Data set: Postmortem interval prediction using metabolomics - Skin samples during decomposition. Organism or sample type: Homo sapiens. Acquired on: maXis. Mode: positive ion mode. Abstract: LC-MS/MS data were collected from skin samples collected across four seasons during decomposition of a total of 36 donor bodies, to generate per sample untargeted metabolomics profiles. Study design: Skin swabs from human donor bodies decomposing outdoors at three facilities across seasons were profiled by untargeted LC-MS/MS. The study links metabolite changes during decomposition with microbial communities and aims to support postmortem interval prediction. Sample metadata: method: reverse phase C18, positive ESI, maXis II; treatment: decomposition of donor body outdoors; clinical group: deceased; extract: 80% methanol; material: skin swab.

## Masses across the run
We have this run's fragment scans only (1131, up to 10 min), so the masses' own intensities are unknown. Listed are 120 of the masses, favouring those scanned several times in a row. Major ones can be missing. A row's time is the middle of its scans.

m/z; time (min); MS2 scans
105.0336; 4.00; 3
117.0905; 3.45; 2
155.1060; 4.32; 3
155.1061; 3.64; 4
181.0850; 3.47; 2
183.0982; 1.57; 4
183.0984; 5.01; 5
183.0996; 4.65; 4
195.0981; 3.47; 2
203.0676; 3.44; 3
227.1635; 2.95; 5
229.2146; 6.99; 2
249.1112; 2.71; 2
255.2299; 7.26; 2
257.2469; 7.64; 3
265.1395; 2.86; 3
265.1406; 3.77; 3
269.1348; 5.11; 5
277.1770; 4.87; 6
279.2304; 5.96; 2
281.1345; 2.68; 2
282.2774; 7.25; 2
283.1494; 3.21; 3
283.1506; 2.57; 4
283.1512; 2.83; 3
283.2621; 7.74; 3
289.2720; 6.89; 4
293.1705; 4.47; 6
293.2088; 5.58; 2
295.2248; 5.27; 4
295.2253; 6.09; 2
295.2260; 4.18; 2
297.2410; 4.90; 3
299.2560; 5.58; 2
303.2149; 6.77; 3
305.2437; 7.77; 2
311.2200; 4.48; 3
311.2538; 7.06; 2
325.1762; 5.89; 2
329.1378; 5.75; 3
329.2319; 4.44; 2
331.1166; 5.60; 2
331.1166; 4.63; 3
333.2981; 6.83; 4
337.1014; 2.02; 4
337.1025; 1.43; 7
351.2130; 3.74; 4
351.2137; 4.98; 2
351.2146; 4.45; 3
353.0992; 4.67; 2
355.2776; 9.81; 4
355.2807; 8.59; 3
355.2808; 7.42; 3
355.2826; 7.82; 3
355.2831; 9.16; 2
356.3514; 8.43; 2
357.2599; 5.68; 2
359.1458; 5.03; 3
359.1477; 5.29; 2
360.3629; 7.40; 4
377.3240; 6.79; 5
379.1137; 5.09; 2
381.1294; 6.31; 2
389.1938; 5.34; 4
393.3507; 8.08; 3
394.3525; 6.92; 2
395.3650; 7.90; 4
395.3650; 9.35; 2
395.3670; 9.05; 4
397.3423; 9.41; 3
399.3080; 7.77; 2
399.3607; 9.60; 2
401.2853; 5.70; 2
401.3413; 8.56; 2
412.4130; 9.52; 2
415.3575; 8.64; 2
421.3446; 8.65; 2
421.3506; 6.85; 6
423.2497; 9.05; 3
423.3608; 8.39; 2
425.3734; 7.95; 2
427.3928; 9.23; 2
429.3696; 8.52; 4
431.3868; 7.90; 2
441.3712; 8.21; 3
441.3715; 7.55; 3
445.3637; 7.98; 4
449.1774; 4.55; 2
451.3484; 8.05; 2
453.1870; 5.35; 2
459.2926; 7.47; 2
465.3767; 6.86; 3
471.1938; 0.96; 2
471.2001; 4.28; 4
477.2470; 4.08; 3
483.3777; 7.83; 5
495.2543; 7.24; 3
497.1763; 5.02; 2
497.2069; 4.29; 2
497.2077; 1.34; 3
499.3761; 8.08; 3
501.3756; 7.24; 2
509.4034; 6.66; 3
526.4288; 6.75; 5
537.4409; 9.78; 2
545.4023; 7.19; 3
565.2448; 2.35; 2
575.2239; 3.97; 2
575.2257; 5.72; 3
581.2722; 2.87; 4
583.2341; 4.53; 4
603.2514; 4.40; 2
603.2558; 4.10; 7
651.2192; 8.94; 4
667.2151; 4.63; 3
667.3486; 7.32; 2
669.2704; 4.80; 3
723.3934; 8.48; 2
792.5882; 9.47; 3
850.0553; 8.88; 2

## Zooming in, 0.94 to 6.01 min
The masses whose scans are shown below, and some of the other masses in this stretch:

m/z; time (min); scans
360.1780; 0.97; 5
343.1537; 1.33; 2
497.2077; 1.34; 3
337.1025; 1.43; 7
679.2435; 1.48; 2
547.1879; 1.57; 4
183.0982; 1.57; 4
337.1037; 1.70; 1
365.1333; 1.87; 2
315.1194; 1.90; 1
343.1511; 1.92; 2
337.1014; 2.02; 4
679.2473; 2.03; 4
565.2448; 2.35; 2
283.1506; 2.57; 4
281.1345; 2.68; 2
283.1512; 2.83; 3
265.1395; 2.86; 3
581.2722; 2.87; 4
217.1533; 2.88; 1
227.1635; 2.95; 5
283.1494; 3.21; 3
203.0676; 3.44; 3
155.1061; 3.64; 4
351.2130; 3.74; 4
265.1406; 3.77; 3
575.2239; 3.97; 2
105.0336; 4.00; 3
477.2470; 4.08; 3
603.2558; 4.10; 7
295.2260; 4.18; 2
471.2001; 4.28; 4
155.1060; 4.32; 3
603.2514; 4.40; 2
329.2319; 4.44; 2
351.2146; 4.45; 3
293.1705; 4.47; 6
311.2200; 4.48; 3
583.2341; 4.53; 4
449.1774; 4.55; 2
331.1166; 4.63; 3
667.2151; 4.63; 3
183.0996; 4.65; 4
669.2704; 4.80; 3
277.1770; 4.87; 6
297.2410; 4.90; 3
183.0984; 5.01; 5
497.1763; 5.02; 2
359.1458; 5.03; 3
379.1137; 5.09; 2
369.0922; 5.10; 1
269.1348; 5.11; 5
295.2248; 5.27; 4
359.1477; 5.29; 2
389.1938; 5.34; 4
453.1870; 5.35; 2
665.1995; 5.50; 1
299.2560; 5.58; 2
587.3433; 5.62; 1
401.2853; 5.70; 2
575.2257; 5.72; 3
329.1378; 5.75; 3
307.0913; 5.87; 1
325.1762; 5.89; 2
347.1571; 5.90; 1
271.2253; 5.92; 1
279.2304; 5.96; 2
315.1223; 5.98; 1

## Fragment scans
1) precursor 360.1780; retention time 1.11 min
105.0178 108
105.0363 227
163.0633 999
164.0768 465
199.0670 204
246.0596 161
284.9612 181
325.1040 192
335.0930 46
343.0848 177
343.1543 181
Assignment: Composition C20H26NO5+; not identified further. This scan alone may not settle the call. Some main peaks are unassigned, so the spectrum may be mixed.

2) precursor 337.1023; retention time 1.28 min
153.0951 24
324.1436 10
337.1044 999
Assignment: Composition C18H18NaO5+; not identified further. Another ion of the same compound would help confirm this.

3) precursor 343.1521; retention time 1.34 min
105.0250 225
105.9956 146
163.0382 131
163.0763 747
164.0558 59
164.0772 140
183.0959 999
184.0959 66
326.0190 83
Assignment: Tentative composition C20H23O5+. This scan alone may not settle the call. Some main peaks are unassigned, so the spectrum may be mixed.

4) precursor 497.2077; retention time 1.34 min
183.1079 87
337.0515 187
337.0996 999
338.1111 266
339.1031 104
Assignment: Formula candidates: C27H33N2O5S+, score 0.10.

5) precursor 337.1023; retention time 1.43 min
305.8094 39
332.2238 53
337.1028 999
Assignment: Composition C18H18NaO5+; not identified further. Another ion of the same compound would help confirm this.

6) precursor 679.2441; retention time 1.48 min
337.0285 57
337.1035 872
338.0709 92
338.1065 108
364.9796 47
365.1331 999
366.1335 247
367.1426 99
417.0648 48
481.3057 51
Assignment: Tentative composition C35H35N8O5S+. This scan alone may not settle the call. Confidence 0.70.
Candidates for C35H34N8O5S [M+H]+, with the chance of each:
  [C-]#[N+]C(=Cc1cc2c(s1)-c1ccc(N(C)CCOC(=O)NCc3ccc(COc4nc(N)nc5nc[nH]c45)cc3)cc1C2(C)C)C(=O)OC, p=18%
  COC(=O)C(C#N)=Cc1cc2c(s1)-c1ccc(N(C)CCOC(=O)NCc3ccc(COc4nc(N)nc5nc[nH]c45)cc3)cc1C2(C)C, p=8%
  other, p=74%

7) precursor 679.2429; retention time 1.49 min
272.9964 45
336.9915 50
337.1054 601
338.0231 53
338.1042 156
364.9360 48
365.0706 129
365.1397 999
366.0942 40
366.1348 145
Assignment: Tentative composition C35H35N8O5S+. This scan alone may not settle the call. Confidence 0.69.
Candidates for C35H34N8O5S [M+H]+, with the chance of each:
  [C-]#[N+]C(=Cc1cc2c(s1)-c1ccc(N(C)CCOC(=O)NCc3ccc(COc4nc(N)nc5nc[nH]c45)cc3)cc1C2(C)C)C(=O)OC, p=19%
  COC(=O)C(C#N)=Cc1cc2c(s1)-c1ccc(N(C)CCOC(=O)NCc3ccc(COc4nc(N)nc5nc[nH]c45)cc3)cc1C2(C)C, p=9%
  other, p=72%

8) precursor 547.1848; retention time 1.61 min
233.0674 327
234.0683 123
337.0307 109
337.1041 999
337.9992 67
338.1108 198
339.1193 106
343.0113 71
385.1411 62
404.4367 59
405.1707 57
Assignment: Formula candidates: C25H31N4O8S+, score 0.10.

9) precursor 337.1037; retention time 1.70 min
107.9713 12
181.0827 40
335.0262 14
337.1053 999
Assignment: Tentative composition C18H18NaO5+. Another ion of the same compound would help confirm this.

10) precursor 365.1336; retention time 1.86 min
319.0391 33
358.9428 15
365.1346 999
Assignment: Tentative composition C20H22NaO5+. Another ion of the same compound would help confirm this.

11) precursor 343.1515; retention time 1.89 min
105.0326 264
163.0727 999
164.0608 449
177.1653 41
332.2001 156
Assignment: [M+H]+ of C20H22O5; best candidate, uncertain: Di(propylene glycol) dibenzoate, CC(COCC(C)OC(=O)c1ccccc1)OC(=O)c1ccccc1. Some main peaks are unassigned, so the spectrum may be mixed.

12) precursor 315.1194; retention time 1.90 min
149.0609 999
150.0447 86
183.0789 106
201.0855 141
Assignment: C18H19O5+; most likely C18H18O5 as [M+H]+. No structure assigned. This scan alone may not settle the call. Confidence 0.74.
Candidates for C18H18O5 [M+H]+, with the chance of each:
  Diethylene glycol dibenzoate, O=C(OCCOCCOC(=O)c1ccccc1)c1ccccc1, p=27%
  other, p=73%
Assigned peaks:
  m/z 149.0609 C9H9O2+
  m/z 183.0789 C13H11O+

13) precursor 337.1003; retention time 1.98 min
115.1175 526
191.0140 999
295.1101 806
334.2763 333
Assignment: Tentative composition C18H18NaO5+. This scan alone may not settle the call.

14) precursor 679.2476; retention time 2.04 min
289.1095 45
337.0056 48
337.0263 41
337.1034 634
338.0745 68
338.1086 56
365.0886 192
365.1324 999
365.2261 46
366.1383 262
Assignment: Tentative composition C35H35N8O5S+. This scan alone may not settle the call. Confidence 0.67.
Candidates for C35H34N8O5S [M+H]+, with the chance of each:
  [C-]#[N+]C(=Cc1cc2c(s1)-c1ccc(N(C)CCOC(=O)NCc3ccc(COc4nc(N)nc5nc[nH]c45)cc3)cc1C2(C)C)C(=O)OC, p=24%
  COC(=O)C(C#N)=Cc1cc2c(s1)-c1ccc(N(C)CCOC(=O)NCc3ccc(COc4nc(N)nc5nc[nH]c45)cc3)cc1C2(C)C, p=7%
  other, p=69%

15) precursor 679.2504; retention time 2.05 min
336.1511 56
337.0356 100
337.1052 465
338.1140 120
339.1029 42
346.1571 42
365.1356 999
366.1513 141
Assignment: Tentative composition C35H35N8O5S+. This scan alone may not settle the call. Confidence 0.54.
Candidates for C35H34N8O5S [M+H]+, with the chance of each:
  [C-]#[N+]C(=Cc1cc2c(s1)-c1ccc(N(C)CCOC(=O)NCc3ccc(COc4nc(N)nc5nc[nH]c45)cc3)cc1C2(C)C)C(=O)OC, p=17%
  COC(=O)C(C#N)=Cc1cc2c(s1)-c1ccc(N(C)CCOC(=O)NCc3ccc(COc4nc(N)nc5nc[nH]c45)cc3)cc1C2(C)C, p=5%
  other, p=78%

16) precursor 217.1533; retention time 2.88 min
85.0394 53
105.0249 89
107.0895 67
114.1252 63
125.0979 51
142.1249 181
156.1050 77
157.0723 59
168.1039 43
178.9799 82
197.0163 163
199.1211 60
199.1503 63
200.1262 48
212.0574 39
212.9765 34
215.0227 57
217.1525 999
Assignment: Losses from the precursor: NH3 to 200.1262. By mass alone: 85.0394 C3H5N2O+.

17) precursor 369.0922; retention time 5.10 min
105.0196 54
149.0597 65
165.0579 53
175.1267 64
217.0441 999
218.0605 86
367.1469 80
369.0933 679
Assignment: Formula candidates: C16H21N2O4S2+, score 0.09.

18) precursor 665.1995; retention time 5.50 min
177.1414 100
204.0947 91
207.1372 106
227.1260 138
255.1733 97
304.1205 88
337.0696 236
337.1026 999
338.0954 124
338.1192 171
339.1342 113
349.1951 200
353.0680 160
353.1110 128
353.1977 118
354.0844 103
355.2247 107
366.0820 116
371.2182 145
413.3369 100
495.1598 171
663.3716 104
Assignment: Formula candidates: C26H37N2O18+, score 0.13.

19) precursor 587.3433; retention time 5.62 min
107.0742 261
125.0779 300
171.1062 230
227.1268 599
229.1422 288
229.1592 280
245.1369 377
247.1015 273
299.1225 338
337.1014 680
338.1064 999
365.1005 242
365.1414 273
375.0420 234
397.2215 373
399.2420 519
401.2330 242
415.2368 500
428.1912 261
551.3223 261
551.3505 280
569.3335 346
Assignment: Losses from the precursor: H2O to 569.3335, 2 H2O to 551.3223.

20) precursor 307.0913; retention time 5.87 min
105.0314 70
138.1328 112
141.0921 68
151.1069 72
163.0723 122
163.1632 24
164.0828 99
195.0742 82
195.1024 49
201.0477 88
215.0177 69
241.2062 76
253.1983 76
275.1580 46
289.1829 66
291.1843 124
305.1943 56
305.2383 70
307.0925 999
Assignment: Tentative composition C17H16NaO4+. This scan alone may not settle the call.

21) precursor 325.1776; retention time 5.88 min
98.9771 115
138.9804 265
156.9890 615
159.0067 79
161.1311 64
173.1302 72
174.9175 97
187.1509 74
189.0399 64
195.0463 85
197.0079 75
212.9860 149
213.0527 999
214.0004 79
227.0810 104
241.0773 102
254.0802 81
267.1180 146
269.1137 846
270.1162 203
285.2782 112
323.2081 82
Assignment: Losses from the precursor: C4H8 to 269.1137. Formula candidates: C14H30O6P+, score 0.19.

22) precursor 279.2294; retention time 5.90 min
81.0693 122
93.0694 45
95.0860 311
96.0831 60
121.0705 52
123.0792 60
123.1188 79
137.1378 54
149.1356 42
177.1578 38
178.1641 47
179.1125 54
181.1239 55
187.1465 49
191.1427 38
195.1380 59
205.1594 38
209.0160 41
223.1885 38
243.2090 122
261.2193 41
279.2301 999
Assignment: Tentative composition C18H31O2+.

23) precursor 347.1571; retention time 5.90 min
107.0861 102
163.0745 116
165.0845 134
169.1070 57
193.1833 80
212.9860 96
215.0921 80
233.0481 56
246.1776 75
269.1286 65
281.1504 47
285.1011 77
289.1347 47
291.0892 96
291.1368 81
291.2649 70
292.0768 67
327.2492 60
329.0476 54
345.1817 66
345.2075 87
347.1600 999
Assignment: Tentative composition C14H29NaO6P+. Another ion of the same compound would help confirm this.

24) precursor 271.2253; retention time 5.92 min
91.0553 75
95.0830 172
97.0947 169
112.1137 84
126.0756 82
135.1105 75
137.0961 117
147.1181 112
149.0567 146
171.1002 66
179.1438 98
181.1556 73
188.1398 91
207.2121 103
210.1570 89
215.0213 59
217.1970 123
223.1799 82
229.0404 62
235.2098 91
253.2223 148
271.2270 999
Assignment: Tentative composition C16H31O3+. This scan alone may not settle the call.

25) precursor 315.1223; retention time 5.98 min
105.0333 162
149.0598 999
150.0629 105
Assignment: Likely Diethylene glycol dibenzoate, O=C(OCCOCCOC(=O)c1ccccc1)c1ccccc1 (C18H18O5, [M+H]+). Confidence 0.84.
Candidates for C18H18O5 [M+H]+, with the chance of each:
  Diethylene glycol dibenzoate, O=C(OCCOCCOC(=O)c1ccccc1)c1ccccc1, p=84%
  other, p=16%
Assigned peaks:
  m/z 105.0333 C7H5O+ benzoyl
  m/z 149.0598 C9H9O2+ (*CCOC(=O)c1ccccc1)

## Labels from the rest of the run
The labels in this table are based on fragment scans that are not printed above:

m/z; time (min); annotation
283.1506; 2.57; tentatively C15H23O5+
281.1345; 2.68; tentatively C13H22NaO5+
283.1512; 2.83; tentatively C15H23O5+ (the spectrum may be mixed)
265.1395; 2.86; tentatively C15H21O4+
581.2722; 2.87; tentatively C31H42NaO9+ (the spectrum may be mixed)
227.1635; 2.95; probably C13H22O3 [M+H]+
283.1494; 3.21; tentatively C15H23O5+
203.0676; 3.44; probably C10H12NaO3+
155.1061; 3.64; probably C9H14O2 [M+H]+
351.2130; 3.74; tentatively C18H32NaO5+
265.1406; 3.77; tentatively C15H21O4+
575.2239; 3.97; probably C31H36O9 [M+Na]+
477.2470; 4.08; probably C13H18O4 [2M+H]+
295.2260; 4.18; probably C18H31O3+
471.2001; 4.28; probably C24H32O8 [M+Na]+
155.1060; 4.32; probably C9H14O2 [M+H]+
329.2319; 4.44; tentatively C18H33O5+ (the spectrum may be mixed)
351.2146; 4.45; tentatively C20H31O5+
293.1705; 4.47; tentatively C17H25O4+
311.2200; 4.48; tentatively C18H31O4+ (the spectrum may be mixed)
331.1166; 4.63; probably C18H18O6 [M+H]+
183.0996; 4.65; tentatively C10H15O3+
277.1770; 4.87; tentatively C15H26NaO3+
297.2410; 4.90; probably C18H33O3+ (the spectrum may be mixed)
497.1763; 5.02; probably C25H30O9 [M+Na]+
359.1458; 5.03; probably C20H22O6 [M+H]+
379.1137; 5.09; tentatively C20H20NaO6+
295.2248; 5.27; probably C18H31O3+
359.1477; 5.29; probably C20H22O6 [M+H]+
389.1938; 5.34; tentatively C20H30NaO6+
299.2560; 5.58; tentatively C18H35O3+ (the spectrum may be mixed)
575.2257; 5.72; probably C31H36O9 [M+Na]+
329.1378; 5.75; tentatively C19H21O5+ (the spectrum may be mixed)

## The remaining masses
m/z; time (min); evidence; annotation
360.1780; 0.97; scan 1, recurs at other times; probably C20H26NO5+ (the spectrum may be mixed) (perhaps background, or a peak's tail)
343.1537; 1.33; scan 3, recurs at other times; tentatively C20H23O5+ (the spectrum may be mixed) (perhaps background, or a peak's tail)
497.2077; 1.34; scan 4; no label
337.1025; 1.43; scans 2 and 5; probably C18H18NaO5+
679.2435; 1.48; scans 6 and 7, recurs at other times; tentatively C35H35N8O5S+ (perhaps background, or a peak's tail)
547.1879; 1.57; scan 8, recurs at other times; no label (perhaps background, or a peak's tail)
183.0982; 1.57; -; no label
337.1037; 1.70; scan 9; tentatively C18H18NaO5+
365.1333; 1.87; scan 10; tentatively C20H22NaO5+
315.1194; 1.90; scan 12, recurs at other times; probably C18H18O5 [M+H]+ (perhaps background, or a peak's tail)
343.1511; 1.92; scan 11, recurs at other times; tentatively Di(propylene glycol) dibenzoate, C20H22O5 [M+H]+ (the spectrum may be mixed), usually a lab contaminant (perhaps background, or a peak's tail)
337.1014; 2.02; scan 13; tentatively C18H18NaO5+
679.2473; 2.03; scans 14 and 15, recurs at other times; tentatively C35H35N8O5S+ (perhaps background, or a peak's tail)
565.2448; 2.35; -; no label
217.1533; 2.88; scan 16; no label
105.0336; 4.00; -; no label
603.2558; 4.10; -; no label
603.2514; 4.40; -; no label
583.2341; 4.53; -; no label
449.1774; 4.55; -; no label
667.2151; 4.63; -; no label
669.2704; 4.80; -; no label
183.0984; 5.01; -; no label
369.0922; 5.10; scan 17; no label
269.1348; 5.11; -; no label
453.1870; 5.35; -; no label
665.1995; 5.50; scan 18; no label
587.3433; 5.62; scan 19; no label
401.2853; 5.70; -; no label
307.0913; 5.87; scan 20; tentatively C17H16NaO4+
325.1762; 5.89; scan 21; no label
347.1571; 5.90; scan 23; tentatively C14H29NaO6P+
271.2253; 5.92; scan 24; tentatively C16H31O3+
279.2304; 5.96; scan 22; tentatively C18H31O2+
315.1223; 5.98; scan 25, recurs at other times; likely Diethylene glycol dibenzoate, C18H18O5 [M+H]+, usually a lab contaminant (perhaps background, or a peak's tail)